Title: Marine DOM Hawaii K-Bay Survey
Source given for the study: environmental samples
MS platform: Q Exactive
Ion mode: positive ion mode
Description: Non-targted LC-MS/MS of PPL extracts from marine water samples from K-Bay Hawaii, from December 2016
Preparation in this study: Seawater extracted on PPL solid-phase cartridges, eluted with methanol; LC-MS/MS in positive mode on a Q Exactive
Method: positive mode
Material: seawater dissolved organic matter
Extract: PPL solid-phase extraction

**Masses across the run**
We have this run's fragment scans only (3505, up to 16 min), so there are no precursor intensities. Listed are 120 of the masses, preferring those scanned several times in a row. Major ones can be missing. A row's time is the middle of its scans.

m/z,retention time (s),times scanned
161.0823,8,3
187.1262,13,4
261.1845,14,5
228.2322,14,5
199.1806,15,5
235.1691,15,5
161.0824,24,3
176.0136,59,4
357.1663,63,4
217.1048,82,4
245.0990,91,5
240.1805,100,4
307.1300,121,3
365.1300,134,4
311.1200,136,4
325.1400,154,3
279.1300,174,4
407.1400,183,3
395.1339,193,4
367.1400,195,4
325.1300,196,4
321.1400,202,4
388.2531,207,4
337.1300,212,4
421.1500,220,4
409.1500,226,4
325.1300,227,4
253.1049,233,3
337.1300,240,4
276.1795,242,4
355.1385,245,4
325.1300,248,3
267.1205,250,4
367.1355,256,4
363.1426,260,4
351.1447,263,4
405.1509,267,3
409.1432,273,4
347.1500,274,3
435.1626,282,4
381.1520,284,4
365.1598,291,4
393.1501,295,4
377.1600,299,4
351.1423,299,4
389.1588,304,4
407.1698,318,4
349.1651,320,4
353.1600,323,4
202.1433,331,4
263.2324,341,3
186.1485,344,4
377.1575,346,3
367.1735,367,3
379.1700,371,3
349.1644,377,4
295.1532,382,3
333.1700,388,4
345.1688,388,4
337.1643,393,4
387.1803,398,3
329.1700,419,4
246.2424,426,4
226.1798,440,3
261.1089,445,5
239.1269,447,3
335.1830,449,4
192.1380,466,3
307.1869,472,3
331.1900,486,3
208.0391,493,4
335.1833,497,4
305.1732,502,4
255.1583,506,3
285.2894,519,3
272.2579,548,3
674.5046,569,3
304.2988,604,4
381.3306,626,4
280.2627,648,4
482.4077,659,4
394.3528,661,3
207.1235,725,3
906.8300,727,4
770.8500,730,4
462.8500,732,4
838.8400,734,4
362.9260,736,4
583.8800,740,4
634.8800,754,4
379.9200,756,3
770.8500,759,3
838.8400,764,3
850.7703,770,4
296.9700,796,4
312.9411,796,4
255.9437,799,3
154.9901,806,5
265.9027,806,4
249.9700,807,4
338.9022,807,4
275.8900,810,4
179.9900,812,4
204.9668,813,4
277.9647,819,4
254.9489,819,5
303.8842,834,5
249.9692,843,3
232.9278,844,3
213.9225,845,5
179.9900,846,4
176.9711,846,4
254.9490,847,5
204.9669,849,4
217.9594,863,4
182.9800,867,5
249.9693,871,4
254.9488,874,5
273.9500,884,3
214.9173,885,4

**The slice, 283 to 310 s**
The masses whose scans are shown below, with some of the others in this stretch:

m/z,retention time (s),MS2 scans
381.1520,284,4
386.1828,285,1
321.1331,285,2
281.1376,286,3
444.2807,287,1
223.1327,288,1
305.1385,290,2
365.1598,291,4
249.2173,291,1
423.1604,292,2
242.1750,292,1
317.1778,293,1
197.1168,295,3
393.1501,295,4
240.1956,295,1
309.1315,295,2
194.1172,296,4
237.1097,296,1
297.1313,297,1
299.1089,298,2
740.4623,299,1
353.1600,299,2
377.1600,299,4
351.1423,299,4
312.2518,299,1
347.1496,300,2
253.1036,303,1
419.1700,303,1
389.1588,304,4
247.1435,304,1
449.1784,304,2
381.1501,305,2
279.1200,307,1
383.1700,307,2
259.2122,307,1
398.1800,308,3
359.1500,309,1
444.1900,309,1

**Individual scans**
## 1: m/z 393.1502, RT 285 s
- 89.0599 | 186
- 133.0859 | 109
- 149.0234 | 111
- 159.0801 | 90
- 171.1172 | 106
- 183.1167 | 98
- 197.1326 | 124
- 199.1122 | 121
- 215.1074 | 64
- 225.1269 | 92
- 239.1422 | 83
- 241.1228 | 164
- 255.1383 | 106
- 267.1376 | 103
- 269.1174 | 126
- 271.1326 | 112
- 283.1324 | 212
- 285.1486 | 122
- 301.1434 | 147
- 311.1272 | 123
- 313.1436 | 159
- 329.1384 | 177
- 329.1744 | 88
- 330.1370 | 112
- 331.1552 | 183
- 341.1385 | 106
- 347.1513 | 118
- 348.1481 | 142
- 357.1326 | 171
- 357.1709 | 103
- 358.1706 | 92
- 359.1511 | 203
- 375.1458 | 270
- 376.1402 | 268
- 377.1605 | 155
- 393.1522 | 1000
Small ions: 171.1172 C13H15+, 89.0599 C4H9O2+. Possible markers: 89.0599 (polyethylene glycol unit).

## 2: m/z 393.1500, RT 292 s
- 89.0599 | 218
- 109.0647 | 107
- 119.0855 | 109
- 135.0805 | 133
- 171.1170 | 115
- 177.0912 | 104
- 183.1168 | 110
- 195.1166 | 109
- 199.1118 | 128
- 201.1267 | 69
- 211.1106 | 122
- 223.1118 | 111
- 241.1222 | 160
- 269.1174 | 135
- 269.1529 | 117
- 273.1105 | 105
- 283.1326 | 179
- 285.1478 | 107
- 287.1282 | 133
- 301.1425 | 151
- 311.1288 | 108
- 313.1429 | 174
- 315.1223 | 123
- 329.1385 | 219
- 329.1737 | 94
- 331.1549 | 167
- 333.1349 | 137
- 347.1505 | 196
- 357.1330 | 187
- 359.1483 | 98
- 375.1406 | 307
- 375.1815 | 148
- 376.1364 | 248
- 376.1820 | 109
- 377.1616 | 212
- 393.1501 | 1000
Neutral losses: H2O to 375.1406. Small ions: 171.1170 C13H15+, 119.0855 C9H11+, 89.0599 C4H9O2+. Possible markers: 89.0599 (polyethylene glycol unit).

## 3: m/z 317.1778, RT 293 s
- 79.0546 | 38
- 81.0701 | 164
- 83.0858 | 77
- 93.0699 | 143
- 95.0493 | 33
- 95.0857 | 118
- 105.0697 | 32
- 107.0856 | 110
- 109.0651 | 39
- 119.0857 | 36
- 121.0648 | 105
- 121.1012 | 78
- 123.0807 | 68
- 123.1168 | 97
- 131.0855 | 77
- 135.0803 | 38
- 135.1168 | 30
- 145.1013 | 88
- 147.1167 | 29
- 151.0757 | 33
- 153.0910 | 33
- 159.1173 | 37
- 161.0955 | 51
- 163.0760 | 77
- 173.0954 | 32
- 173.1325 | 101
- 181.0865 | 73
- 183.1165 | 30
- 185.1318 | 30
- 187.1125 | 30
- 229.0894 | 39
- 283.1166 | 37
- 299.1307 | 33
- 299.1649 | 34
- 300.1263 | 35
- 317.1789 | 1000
Ranked ion formulas (unconfirmed): C16H29O4S+, score 0.49. Small ions: 173.1325 C13H17+, 159.1173 C12H15+, 147.1167 C11H15+, 145.1013 C11H13+, 135.1168 C10H15+, 131.0855 C10H11+, 123.1168 C9H15+, 121.1012 C9H13+, 119.0857 C9H11+, 107.0856 C8H11+, 105.0697 C8H9+, 95.0857 C7H11+, 93.0699 C7H9+, 83.0858 C6H11+, 81.0701 C6H9+, 79.0546 C6H7+.

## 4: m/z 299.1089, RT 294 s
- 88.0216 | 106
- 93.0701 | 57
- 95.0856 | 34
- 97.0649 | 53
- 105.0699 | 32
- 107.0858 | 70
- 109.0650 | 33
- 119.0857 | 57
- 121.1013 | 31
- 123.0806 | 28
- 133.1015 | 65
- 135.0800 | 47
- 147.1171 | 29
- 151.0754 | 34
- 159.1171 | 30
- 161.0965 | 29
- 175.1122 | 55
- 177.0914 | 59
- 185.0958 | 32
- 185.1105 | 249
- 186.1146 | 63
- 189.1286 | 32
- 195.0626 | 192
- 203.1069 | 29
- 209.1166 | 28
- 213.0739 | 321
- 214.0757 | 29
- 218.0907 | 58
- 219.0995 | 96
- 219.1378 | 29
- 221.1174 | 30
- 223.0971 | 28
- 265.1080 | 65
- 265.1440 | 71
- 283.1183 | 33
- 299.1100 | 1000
Likely formula C12H20O7 ([M+Na]+, ion C12H20NaO7+). This scan alone may not settle the call.
Structure candidates for C12H20O7 [M+Na]+, most likely first: 3R-[3R-(3R-Hydroxybutyryloxy)-butyryloxy)buteric acid, CC(O)CC(=O)OC(C)CC(=O)OC(C)CC(=O)O (0.24); none of these (0.76)
Peaks: 93.0701 C7H9+; 95.0856 C7H11+; 97.0649 C6H9O+; 105.0699 C8H9+; 107.0858 C8H11+; 109.0650 C7H9O+; 119.0857 C9H11+; 121.1013 C9H13+; 123.0806 C8H11O+; 133.1015 C10H13+; 135.0800 C9H11O+; 147.1171 C11H15+; 151.0754 C9H11O2+; 161.0965 C11H13O+; 177.0914 C11H13O2+; 195.0626 C8H12NaO4+; 213.0739 C8H14NaO5+; 219.0995 C11H16NaO3+; 223.0971 C12H15O4+; 299.1100 C12H20NaO7+ precursor

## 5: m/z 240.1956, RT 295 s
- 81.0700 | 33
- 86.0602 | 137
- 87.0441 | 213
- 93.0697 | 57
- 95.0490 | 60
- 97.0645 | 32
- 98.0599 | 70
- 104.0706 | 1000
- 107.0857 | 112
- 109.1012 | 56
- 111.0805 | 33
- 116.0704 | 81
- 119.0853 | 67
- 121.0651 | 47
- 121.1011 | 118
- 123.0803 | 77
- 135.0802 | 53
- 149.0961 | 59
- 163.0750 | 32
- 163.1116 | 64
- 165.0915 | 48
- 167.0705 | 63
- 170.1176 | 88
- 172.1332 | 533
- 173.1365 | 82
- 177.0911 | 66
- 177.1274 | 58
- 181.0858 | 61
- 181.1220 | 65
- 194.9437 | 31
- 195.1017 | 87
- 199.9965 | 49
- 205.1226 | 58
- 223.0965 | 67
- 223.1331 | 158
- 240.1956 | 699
Likely formula C14H25NO2 ([M+H]+, ion C14H26NO2+).
Peaks: 86.0602 C4H8NO+; 87.0441 C4H7O2+; 93.0697 C7H9+; 95.0490 C6H7O+; 98.0599 C5H8NO+; 104.0706 C4H10NO2+; 107.0857 C8H11+; 109.1012 C8H13+; 116.0704 C5H10NO2+; 119.0853 C9H11+; 121.0651 C8H9O+; 121.1011 C9H13+; 123.0803 C8H11O+; 163.1116 C11H15O+; 170.1176 C9H16NO2+; 172.1332 C9H18NO2+; 177.1274 C12H17O+; 181.1220 C11H17O2+; 240.1956 C14H26NO2+ precursor

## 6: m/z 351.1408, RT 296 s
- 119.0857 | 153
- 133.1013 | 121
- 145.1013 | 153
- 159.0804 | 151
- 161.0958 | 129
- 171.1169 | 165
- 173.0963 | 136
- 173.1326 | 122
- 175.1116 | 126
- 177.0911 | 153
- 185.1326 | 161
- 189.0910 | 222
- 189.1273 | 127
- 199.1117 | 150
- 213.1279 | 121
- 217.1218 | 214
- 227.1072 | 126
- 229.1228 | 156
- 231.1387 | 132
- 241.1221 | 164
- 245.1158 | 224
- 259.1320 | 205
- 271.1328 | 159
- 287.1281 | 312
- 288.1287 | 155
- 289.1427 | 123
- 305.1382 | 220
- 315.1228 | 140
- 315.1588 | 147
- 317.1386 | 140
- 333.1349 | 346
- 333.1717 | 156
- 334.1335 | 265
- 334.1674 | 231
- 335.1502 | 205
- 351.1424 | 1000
Likely formula C18H22O7 ([M+H]+, ion C18H23O7+). This scan alone may not settle the call.
Peaks: 119.0857 C9H11+; 133.1013 C10H13+; 145.1013 C11H13+; 159.0804 C11H11O+; 161.0958 C11H13O+; 171.1169 C13H15+; 173.0963 C12H13O+; 173.1326 C13H17+; 175.1116 C12H15O+; 177.0911 C11H13O2+; 185.1326 C14H17+; 189.0910 C12H13O2+; 189.1273 C13H17O+; 199.1117 C14H15O+; 213.1279 C15H17O+; 217.1218 C14H17O2+; 227.1072 C15H15O2+; 229.1228 C15H17O2+; 231.1387 C15H19O2+; 241.1221 C16H17O2+; 245.1158 C15H17O3+; 259.1320 C16H19O3+; 271.1328 C17H19O3+; 287.1281 C17H19O4+; 289.1427 C17H21O4+; 305.1382 C17H21O5+; 315.1228 C18H19O5+; 333.1349 C18H21O6+; 351.1424 C18H23O7+ precursor

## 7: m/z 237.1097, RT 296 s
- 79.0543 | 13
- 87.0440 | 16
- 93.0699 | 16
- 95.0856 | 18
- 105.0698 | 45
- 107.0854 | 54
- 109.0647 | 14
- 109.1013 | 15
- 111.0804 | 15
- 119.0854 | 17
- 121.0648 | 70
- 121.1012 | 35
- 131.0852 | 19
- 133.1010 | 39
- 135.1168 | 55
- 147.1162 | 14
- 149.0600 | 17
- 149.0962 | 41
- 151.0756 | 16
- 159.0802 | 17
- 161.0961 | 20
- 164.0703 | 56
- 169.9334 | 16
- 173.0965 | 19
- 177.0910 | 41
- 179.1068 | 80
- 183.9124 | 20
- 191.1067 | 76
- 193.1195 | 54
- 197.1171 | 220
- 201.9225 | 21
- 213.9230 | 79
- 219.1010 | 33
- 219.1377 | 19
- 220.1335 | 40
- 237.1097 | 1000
A weak lead: FA 11:2;O2, C11H18O4, [M+Na]+. Another ion of the same compound would help confirm this.
Peaks: 79.0543 C6H7+; 87.0440 C4H7O2+; 93.0699 C7H9+; 95.0856 C7H11+; 105.0698 C8H9+; 107.0854 C8H11+; 109.0647 C7H9O+; 109.1013 C8H13+; 111.0804 C7H11O+; 119.0854 C9H11+; 121.0648 C8H9O+; 121.1012 C9H13+; 131.0852 C10H11+; 133.1010 C10H13+; 135.1168 C10H15+; 149.0600 C9H9O2+; 149.0962 C10H13O+; 151.0756 C9H11O2+; 159.0802 C11H11O+; 161.0961 C11H13O+; 177.0910 C11H13O2+; 179.1068 C11H15O2+; 193.1195 C10H18NaO2+; 197.1171 C11H17O3+; 237.1097 C11H18NaO4+ precursor

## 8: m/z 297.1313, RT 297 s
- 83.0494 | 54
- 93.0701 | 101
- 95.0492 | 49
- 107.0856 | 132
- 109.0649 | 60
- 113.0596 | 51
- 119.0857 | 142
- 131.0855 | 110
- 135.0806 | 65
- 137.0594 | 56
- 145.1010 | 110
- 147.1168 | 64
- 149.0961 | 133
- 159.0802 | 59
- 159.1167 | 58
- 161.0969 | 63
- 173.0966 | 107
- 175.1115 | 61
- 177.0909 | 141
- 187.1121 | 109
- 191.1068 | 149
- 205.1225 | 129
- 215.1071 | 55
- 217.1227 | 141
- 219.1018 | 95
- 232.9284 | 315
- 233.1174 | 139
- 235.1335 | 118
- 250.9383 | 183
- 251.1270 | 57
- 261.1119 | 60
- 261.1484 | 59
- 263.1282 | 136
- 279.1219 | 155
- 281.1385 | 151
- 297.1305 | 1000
Neutral losses: H2O to 279.1219, 2 H2O to 261.1119, CH2O2 to 251.1270. Small ions: 159.1167 C12H15+, 147.1168 C11H15+, 145.1010 C11H13+, 131.0855 C10H11+, 119.0857 C9H11+, 107.0856 C8H11+, 93.0701 C7H9+.

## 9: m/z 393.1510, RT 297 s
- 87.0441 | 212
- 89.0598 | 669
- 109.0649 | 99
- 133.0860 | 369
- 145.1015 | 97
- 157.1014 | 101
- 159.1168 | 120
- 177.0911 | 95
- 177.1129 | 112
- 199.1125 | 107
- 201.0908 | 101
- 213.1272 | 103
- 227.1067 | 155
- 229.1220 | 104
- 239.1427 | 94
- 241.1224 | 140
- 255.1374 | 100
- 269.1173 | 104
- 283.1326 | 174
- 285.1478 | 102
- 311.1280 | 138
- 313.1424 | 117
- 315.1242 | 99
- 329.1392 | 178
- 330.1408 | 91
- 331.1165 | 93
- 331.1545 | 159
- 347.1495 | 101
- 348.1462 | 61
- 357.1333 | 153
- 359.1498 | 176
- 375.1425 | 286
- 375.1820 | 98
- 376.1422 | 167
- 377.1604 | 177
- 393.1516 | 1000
Ion formula probably C20H25O8+. This scan alone may not settle the call.
Peaks: 87.0441 C4H7O2+; 89.0598 C4H9O2+; 109.0649 C7H9O+; 133.0860 C6H13O3+; 145.1015 C11H13+; 157.1014 C12H13+; 159.1168 C12H15+; 177.0911 C11H13O2+; 177.1129 C8H17O4+; 199.1125 C14H15O+; 201.0908 C13H13O2+; 213.1272 C15H17O+; 227.1067 C15H15O2+; 229.1220 C15H17O2+; 239.1427 C17H19O+; 241.1224 C16H17O2+; 255.1374 C17H19O2+; 269.1173 C17H17O3+; 283.1326 C18H19O3+; 285.1478 C18H21O3+; 311.1280 C19H19O4+; 313.1424 C19H21O4+; 315.1242 C18H19O5+; 329.1392 C19H21O5+; 331.1165 C18H19O6+; 331.1545 C19H23O5+; 347.1495 C19H23O6+; 357.1333 C20H21O6+; 375.1425 C20H23O7+; 393.1516 C20H25O8+ precursor

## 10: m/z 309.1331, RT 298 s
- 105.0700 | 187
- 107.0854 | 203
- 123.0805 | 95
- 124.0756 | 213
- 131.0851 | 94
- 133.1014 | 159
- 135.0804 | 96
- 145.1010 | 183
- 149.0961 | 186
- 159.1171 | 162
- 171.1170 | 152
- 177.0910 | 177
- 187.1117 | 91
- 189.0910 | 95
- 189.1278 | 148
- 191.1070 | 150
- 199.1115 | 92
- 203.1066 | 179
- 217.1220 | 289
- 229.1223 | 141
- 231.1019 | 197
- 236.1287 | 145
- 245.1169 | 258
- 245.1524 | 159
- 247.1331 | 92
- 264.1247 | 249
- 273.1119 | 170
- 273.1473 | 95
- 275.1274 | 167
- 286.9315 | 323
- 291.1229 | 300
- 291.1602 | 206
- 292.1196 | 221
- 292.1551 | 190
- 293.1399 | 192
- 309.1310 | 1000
Likely formula C16H20O6 ([M+H]+, ion C16H21O6+).
Peaks: 105.0700 C8H9+; 107.0854 C8H11+; 123.0805 C8H11O+; 131.0851 C10H11+; 133.1014 C10H13+; 135.0804 C9H11O+; 145.1010 C11H13+; 149.0961 C10H13O+; 159.1171 C12H15+; 171.1170 C13H15+; 177.0910 C11H13O2+; 187.1117 C13H15O+; 189.0910 C12H13O2+; 189.1278 C13H17O+; 191.1070 C12H15O2+; 199.1115 C14H15O+; 203.1066 C13H15O2+; 217.1220 C14H17O2+; 229.1223 C15H17O2+; 231.1019 C14H15O3+; 245.1169 C15H17O3+; 247.1331 C15H19O3+; 273.1119 C16H17O4+; 291.1229 C16H19O5+; 309.1310 C16H21O6+ precursor

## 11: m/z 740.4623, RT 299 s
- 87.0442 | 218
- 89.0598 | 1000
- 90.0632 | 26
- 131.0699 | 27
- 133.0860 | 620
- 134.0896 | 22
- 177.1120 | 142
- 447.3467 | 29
Likely HO-PEG16-OH, OCCOCCOCCOCCOCCOCCOCCOCCOCCOCCOCCOCCOCCOCCOCCOCCO (C32H66O17, [M+NH4]+). Class: Organooxygen compounds.
Structure candidates for C32H66O17 [M+NH4]+, most likely first: HO-PEG16-OH, OCCOCCOCCOCCOCCOCCOCCOCCOCCOCCOCCOCCOCCOCCOCCOCCO (0.84); none of these (0.16)
Peaks: 87.0442 C4H7O2+; 89.0598 C4H9O2+ (*CCOCCO); 133.0860 C6H13O3+ (*CCOCCOCCO); 177.1120 C8H17O4+ (*CCOCCOCCOCCO)

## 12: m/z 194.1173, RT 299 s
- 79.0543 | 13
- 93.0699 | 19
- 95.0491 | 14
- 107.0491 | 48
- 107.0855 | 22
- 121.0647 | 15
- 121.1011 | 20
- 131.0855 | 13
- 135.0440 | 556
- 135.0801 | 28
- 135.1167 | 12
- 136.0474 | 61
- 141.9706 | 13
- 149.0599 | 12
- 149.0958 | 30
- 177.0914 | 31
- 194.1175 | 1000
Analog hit: Dimoxamine | CCC(N)Cc1cc(OC)c(C)cc1OC | [M+H]+ | delta -30.0470 | -C2H6. Formula C11H15NO2, [M+H]+. The scaffold is a hypothesis.
Peaks: 79.0543 C6H7+; 107.0491 C7H7O+; 107.0855 C8H11+; 135.0440 C8H7O2+; 135.0801 C9H11O+; 177.0914 C11H13O2+; 194.1175 C11H16NO2+ precursor

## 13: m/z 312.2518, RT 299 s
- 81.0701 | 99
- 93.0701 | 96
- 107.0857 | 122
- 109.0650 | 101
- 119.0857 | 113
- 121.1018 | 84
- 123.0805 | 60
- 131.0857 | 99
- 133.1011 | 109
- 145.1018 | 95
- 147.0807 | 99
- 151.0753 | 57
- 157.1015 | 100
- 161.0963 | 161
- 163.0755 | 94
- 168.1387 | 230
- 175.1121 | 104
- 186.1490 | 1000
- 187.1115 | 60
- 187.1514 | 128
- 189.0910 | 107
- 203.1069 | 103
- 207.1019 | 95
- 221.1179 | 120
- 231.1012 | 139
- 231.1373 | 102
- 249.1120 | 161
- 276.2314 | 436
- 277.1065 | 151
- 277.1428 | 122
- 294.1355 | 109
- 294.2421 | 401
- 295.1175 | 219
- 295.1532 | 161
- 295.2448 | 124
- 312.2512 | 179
Likely formula C18H33NO3 ([M+H]+, ion C18H34NO3+).
Peaks: 81.0701 C6H9+; 93.0701 C7H9+; 107.0857 C8H11+; 109.0650 C7H9O+; 119.0857 C9H11+; 121.1018 C9H13+; 123.0805 C8H11O+; 131.0857 C10H11+; 133.1011 C10H13+; 145.1018 C11H13+; 147.0807 C10H11O+; 151.0753 C9H11O2+; 157.1015 C12H13+; 161.0963 C11H13O+; 163.0755 C10H11O2+; 168.1387 C10H18NO+; 186.1490 C10H20NO2+; 276.2314 C18H30NO+; 294.2421 C18H32NO2+; 312.2512 C18H34NO3+ precursor

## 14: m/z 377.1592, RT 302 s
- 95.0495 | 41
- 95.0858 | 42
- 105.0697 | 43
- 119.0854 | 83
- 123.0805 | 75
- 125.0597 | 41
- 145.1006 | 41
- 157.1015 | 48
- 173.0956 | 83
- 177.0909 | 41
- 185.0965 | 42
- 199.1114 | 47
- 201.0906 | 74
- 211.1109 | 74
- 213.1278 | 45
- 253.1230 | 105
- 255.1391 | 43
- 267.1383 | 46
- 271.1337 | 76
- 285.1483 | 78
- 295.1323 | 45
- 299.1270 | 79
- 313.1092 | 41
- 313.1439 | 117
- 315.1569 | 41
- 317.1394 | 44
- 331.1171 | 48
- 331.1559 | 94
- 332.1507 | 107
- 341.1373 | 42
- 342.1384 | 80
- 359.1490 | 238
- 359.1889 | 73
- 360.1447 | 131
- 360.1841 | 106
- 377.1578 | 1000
Likely formula C20H24O7 ([M+H]+, ion C20H25O7+).
Structure candidates for C20H24O7 [M+H]+, most likely first: Ailanthone, C=C1C(O)C2(O)OCC34C(CC5C(C)=CC(=O)C(O)C5(C)C23)OC(=O)CC14 (0.15); Shinjudilactone, CC1=CC(=O)C(O)C2(C)C1CC1OC(=O)CC3C(C)C4(O)C(=O)OCC13C42 (0.05); none of these (0.80)
Peaks: 95.0495 C6H7O+; 95.0858 C7H11+; 105.0697 C8H9+; 119.0854 C9H11+; 123.0805 C8H11O+; 125.0597 C7H9O2+; 145.1006 C11H13+; 157.1015 C12H13+; 173.0956 C12H13O+; 177.0909 C11H13O2+; 185.0965 C13H13O+; 199.1114 C14H15O+; 201.0906 C13H13O2+; 211.1109 C15H15O+; 213.1278 C15H17O+; 253.1230 C17H17O2+; 255.1391 C17H19O2+; 267.1383 C18H19O2+; 271.1337 C17H19O3+; 285.1483 C18H21O3+; 295.1323 C19H19O3+; 299.1270 C18H19O4+; 313.1092 C18H17O5+; 313.1439 C19H21O4+; 315.1569 C19H23O4+; 317.1394 C18H21O5+; 331.1171 C18H19O6+; 331.1559 C19H23O5+; 341.1373 C20H21O5+; 359.1490 C20H23O6+; 377.1578 C20H25O7+ precursor

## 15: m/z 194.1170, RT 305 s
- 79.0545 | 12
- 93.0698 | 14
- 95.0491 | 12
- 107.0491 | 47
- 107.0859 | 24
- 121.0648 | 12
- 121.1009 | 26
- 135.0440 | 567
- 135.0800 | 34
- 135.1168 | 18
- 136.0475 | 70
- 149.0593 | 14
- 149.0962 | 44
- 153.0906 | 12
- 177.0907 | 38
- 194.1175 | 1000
The ion is C11H16NO2+.
Peaks: 107.0491 C7H7O+; 107.0859 C8H11+; 121.1009 C9H13+; 135.0440 C8H7O2+; 135.0800 C9H11O+; 149.0962 C10H13O+; 177.0907 C11H13O2+; 194.1175 C11H16NO2+ precursor

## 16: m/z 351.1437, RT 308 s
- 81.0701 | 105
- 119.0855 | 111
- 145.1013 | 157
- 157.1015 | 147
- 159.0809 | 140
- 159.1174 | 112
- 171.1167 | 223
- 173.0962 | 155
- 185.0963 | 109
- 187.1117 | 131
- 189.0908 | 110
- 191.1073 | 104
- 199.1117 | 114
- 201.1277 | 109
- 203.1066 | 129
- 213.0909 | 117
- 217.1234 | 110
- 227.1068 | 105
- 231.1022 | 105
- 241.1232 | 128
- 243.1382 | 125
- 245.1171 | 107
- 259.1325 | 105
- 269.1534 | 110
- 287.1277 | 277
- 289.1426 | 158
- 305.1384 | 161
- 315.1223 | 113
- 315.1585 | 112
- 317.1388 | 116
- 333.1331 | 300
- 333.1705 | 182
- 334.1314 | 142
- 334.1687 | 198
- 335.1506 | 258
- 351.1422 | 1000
Likely formula C18H22O7 ([M+H]+, ion C18H23O7+).
Structure candidates for C18H22O7 [M+H]+, most likely first: CC(C)C1OC(=O)C2=C1C(O)C1OC(=O)C3(C)C(O)C4OC4C2(C)C13 (0.07); CC(O)C1OC(=O)C=C2C3(C)C(O)CCC4(C)C(=O)OC(C43)C3OC213 (0.06); CC1C(=O)OC2CC34C5CC(C(C)(C)C)C3C(=O)OC4(C(=O)O5)C21O (0.06); CCc1oc(=O)cc2c1CC1OC(=O)C3(C)C(O)C(O)C(O)C2(C)C13 (0.05); none of these (0.76)
Peaks: 81.0701 C6H9+; 119.0855 C9H11+; 145.1013 C11H13+; 157.1015 C12H13+; 159.0809 C11H11O+; 159.1174 C12H15+; 171.1167 C13H15+; 173.0962 C12H13O+; 185.0963 C13H13O+; 187.1117 C13H15O+; 189.0908 C12H13O2+; 191.1073 C12H15O2+; 199.1117 C14H15O+; 201.1277 C14H17O+; 203.1066 C13H15O2+; 213.0909 C14H13O2+; 217.1234 C14H17O2+; 227.1068 C15H15O2+; 231.1022 C14H15O3+; 241.1232 C16H17O2+; 243.1382 C16H19O2+; 245.1171 C15H17O3+; 259.1325 C16H19O3+; 287.1277 C17H19O4+; 289.1426 C17H21O4+; 305.1384 C17H21O5+; 315.1223 C18H19O5+; 333.1331 C18H21O6+; 351.1422 C18H23O7+ precursor

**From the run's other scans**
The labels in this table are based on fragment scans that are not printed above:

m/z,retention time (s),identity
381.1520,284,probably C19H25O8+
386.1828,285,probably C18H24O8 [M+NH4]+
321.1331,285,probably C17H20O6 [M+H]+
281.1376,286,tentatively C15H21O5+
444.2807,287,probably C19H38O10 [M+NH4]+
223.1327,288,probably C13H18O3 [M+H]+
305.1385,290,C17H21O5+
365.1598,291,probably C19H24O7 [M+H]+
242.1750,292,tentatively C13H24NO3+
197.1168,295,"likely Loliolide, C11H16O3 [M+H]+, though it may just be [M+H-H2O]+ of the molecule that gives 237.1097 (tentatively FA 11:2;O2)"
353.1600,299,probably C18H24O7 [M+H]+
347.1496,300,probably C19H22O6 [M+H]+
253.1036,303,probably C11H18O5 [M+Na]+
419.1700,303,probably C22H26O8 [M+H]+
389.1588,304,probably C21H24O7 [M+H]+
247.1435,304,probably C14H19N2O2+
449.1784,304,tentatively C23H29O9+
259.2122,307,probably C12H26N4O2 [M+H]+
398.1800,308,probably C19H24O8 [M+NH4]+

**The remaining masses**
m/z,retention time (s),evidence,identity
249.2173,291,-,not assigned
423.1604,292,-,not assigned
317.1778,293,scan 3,not assigned
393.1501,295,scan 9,tentatively C20H25O8+
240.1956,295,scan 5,probably C14H25NO2 [M+H]+
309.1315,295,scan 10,probably C16H20O6 [M+H]+
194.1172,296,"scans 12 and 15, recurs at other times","probably C11H15NO2 [M+H]+ (perhaps background, or a peak's tail)"
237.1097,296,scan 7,"tentatively FA 11:2;O2, C11H18O4 [M+Na]+"
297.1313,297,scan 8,not assigned
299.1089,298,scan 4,probably C12H20O7 [M+Na]+
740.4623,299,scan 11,"likely HO-PEG16-OH, C32H66O17 [M+NH4]+, usually a lab contaminant"
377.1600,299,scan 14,probably C20H24O7 [M+H]+
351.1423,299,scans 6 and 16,probably C18H22O7 [M+H]+
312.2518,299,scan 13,probably C18H33NO3 [M+H]+
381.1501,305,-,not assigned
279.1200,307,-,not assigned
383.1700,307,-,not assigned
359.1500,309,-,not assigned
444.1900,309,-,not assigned